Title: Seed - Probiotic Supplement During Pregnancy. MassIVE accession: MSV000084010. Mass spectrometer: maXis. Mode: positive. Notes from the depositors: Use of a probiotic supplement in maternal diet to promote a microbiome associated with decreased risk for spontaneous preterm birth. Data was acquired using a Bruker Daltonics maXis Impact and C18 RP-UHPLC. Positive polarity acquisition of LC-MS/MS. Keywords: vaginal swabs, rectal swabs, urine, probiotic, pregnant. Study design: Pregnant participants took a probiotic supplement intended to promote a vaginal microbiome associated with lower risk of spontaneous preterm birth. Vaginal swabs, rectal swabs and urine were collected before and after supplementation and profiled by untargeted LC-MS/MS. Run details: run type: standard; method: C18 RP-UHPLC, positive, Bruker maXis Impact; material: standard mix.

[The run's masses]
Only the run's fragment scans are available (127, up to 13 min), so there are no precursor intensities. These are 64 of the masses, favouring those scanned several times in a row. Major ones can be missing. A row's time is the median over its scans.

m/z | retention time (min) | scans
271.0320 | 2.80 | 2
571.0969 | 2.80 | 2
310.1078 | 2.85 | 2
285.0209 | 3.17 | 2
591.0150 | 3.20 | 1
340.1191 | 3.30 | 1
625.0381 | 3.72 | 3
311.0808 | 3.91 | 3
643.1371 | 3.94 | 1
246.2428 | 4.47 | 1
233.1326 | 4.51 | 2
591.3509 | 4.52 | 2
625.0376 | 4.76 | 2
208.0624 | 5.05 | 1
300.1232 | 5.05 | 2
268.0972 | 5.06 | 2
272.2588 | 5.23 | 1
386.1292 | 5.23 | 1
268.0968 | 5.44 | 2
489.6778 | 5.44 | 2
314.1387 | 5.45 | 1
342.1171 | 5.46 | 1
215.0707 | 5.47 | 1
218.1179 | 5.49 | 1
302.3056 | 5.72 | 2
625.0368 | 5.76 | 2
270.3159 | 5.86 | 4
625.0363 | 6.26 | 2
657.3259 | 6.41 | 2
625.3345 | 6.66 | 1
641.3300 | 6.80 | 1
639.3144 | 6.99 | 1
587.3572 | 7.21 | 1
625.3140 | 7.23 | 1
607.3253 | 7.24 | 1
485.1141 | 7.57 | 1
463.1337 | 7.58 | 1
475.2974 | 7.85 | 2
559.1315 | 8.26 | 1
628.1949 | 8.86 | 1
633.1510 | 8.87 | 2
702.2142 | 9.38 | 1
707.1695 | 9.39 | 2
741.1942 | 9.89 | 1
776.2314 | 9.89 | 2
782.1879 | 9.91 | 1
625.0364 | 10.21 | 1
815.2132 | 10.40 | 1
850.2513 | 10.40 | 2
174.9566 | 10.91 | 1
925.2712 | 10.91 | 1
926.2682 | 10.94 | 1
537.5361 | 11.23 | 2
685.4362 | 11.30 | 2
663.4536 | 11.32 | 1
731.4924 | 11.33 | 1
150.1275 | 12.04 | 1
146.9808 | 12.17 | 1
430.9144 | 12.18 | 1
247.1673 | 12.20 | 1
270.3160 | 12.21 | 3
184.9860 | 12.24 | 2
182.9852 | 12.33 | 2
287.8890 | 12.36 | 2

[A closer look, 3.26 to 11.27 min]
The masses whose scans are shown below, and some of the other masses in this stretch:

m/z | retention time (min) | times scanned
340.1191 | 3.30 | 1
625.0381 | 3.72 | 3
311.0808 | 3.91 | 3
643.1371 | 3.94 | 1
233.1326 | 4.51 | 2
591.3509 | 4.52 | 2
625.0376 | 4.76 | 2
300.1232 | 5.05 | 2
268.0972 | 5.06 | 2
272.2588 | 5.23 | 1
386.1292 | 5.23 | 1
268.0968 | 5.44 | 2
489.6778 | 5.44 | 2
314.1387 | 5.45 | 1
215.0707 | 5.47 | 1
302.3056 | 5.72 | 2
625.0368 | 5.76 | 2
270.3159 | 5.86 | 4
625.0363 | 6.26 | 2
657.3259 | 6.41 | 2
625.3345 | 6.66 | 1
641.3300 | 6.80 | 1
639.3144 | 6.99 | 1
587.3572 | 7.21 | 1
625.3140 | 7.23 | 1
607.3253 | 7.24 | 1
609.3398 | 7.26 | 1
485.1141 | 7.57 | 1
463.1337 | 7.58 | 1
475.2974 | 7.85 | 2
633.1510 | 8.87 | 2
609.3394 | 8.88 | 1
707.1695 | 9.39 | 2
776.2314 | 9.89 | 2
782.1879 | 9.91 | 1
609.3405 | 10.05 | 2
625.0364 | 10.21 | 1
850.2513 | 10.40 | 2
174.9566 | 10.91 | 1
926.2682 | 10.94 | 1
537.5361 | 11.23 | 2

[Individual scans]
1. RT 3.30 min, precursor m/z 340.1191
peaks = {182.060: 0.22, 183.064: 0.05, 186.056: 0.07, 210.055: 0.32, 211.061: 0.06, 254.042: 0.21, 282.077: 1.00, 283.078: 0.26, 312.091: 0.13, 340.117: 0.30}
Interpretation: Ion formula probably C19H18NO5+. Estimated probability 0.73.
Peaks: 340.117 precursor; 312.091 C17H14NO5+; 282.077 C16H12NO4+; 254.042 C14H8NO4+; 210.055 C13H8NO2+; 186.056 C11H8NO2+; 182.060 C12H8NO+

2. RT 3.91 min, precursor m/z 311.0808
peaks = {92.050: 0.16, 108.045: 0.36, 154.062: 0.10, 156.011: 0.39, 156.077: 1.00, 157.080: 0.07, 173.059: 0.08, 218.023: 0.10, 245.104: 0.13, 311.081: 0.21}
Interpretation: Likely Sulfadimethoxine, COc1cc(NS(=O)(=O)c2ccc(N)cc2)nc(OC)n1 (C12H14N4O4S, [M+H]+). Estimated probability 0.79. Class: Benzene and substituted derivatives.
Peaks: 311.081 precursor; 245.104 C12H13N4O2+; 218.023 C6H8N3O4S+ (piece *S(=O)(=O)Nc1cc(OC)nc(OC)n1); 156.077 C6H10N3O2+ (piece *Nc1cc(OC)nc(OC)n1); 156.011 C6H6NO2S+ (piece *S(=O)(=O)c1ccc(N)cc1); 154.062 C6H8N3O2+ (piece *Nc1cc(OC)nc(OC)n1); 108.045 C6H6NO+; 92.050 C6H6N+ (piece *c1ccc(N)cc1)
Ranked candidates for C12H14N4O4S [M+H]+: Sulfadimethoxine, COc1cc(NS(=O)(=O)c2ccc(N)cc2)nc(OC)n1: 79%; sulphamoprine, COc1cc(OC)nc(NS(=O)(=O)c2ccc(N)cc2)n1: 9%; Sulfadoxine, COc1ncnc(NS(=O)(=O)c2ccc(N)cc2)c1OC: 5%; not listed: 7%

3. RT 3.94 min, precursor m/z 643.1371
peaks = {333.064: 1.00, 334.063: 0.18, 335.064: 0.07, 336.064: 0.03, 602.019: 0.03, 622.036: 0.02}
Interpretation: Elutes with scan 2, and together they fit one molecule, C12H14N4O4S, as [M+H]+ there and [2M+Na]+ here. So this ion is probably C24H28N8NaO8S2+.

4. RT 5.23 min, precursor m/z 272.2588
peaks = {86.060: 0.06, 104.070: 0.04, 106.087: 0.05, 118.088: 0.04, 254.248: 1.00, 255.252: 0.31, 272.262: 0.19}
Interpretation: Likely formula C16H33NO2 ([M+H]+, ion C16H34NO2+). Estimated probability 0.79.
Peaks: 272.262 precursor; 254.248 C16H32NO+; 106.087 C4H12NO2+; 104.070 C4H10NO2+; 86.060 C4H8NO+
Ranked candidates for C16H33NO2 [M+H]+: CCCCCCCCCCCCN1CCOC(O)C1 (in silico): 11%; not listed: 89%

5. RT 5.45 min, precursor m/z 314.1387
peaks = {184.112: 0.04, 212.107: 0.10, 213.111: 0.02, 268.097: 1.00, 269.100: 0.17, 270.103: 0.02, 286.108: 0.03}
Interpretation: Likely Coumarin 314, CCOC(=O)c1cc2cc3c4c(c2oc1=O)CCCN4CCC3 (C18H19NO4, [M+H]+). Estimated probability 0.89. Class: Coumarins and derivatives.
Peaks: 268.097 C16H14NO3+; 212.107 C14H14NO+; 184.112 C13H14N+
Ranked candidates for C18H19NO4 [M+H]+: Coumarin 314, CCOC(=O)c1cc2cc3c4c(c2oc1=O)CCCN4CCC3: 89%; not listed: 11%

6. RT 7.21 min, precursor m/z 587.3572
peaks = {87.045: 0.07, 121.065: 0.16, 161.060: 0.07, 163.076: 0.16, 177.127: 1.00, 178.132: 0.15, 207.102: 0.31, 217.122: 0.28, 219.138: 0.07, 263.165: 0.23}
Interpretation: C34H50O8, [M+H]+: Cc1cc(CCC(=O)OCCOCCOCCOC(=O)CCc2cc(C)c(O)c(C(C)(C)C)c2)cc(C(C)(C)C)c1O or an isomer (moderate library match).
Peaks: 263.165 C16H23O3+; 219.138 C14H19O2+; 207.102 C12H15O3+; 177.127 C12H17O+; 163.076 C10H11O2+; 121.065 C8H9O+; 87.045 C4H7O2+

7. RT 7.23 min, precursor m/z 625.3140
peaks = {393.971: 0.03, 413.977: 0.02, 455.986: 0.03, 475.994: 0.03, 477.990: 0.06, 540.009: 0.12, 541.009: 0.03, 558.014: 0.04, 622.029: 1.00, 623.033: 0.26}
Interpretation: Comes out with scan 6, and together they fit one molecule, C34H50O8, as [M+H]+ there and [M+K]+ here. That would make the ion C34H50KO8+.

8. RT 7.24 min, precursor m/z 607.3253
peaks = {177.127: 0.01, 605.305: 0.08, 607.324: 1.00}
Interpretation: Ion formula probably C34H48NaO8+.

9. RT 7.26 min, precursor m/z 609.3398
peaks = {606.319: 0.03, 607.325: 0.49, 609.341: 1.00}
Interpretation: Ion formula probably C34H50NaO8+. This scan alone may not settle the call.

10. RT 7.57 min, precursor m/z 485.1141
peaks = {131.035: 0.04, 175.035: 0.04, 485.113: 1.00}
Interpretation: Composition C23H21F3N2NaO3S+; not identified further. Another ion of the same compound would help confirm this. Estimated probability 0.90.

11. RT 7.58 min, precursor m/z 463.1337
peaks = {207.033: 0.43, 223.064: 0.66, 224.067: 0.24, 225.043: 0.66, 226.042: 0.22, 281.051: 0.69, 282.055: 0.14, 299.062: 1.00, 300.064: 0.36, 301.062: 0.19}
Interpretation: No confident match or formula.

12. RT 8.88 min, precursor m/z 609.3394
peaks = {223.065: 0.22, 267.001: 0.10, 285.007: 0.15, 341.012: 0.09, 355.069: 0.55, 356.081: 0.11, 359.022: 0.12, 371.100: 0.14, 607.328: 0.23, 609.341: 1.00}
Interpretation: Reads as siloxane background ion. Estimated probability 0.95.

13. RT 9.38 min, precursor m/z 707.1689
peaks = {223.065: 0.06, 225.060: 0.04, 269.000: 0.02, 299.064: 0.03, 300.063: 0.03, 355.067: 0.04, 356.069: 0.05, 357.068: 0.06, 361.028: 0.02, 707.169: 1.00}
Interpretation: Reads as siloxane background ion. This scan alone may not settle the call. Estimated probability 0.93.

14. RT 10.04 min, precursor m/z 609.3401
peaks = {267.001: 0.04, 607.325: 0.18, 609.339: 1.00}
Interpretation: Ion formula probably C34H50NaO8+. This scan alone may not settle the call.

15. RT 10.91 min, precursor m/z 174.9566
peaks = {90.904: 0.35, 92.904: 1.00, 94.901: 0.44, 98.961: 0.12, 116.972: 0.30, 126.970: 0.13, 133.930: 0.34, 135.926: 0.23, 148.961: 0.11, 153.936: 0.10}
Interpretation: Reads as inorganic or metal-containing ion. Estimated probability 0.80.

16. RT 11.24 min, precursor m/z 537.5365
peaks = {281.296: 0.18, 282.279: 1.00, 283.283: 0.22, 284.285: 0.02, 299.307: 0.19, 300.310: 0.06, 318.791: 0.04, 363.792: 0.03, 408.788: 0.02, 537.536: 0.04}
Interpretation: [M+H]+ of C34H68N2O2; a weak lead is N-[2-(hexadecanoylamino)ethyl]hexadecanamide, CCCCCCCCCCCCCCCC(=O)NCCNC(=O)CCCCCCCCCCCCCCC or something close to it. Estimated probability 0.66. Class: Fatty Acyls.
Peaks: 537.536 precursor; 299.307 C18H39N2O+; 282.279 C18H36NO+; 281.296 C18H37N2+

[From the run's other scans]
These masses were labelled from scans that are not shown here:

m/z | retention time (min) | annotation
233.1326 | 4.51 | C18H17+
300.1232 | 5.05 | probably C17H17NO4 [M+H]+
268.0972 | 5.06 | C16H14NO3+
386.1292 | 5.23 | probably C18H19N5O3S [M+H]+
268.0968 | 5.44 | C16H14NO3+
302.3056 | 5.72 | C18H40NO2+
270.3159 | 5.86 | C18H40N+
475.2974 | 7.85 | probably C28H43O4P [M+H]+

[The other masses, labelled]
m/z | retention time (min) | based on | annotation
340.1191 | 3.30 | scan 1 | tentatively C19H18NO5+
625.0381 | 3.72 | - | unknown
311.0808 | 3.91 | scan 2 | likely Sulfadimethoxine, C12H14N4O4S [M+H]+, often an added standard
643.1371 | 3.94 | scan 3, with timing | probably [2M+Na]+ of the molecule that gives 311.0808 (likely Sulfadimethoxine), often an added standard
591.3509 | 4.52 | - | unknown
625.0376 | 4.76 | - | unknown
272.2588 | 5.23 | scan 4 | probably C16H33NO2 [M+H]+
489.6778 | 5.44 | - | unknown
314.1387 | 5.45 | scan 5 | likely Coumarin 314, C18H19NO4 [M+H]+, usually a lab contaminant
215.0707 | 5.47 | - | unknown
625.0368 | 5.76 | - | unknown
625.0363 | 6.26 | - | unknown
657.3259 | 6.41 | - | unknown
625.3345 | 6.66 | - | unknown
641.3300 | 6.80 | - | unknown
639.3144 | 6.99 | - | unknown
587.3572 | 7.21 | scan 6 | tentatively Cc1cc(CCC(=O)OCCOCCOCCOC(=O)CCc2cc(C)c(O)c(C(C)(C)C)c2)cc(C(C)(C)C)c1O or an isomer, C34H50O8 [M+H]+, usually a lab contaminant
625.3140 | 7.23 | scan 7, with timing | probably [M+K]+ of the molecule that gives 587.3572 (C34H50O8), usually a lab contaminant
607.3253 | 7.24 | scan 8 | tentatively C34H48NaO8+
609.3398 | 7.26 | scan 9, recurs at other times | tentatively C34H50NaO8+ (perhaps background, or a peak's tail)
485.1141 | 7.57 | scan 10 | probably C23H21F3N2NaO3S+
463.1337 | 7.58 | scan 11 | unknown
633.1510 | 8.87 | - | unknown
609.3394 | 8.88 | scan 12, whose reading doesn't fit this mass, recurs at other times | unknown (perhaps background, or a peak's tail)
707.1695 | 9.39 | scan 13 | probably a siloxane background ion
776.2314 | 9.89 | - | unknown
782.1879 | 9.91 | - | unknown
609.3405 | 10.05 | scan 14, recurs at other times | tentatively C34H50NaO8+ (perhaps background, or a peak's tail)
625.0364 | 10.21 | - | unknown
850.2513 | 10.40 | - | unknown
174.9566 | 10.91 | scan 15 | probably an inorganic or metal-containing ion
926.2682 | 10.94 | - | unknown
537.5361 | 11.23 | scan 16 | tentatively N-[2-(hexadecanoylamino)ethyl]hexadecanamide or an isomer, C34H68N2O2 [M+H]+, usually a lab contaminant

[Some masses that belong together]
- At 3.91 min, 2 masses probably come from one molecule, likely Sulfadimethoxine (C12H14N4O4S), often an added standard: 311.0808 [M+H]+ and 643.1371 [2M+Na]+.
- At 7.21 min, 2 masses probably come from one molecule, tentatively Cc1cc(CCC(=O)OCCOCCOCCOC(=O)CCc2cc(C)c(O)c(C(C)(C)C)c2)cc(C(C)(C)C)c1O or an isomer (C34H50O8), usually a lab contaminant: 587.3572 [M+H]+ and 625.3140 [M+K]+.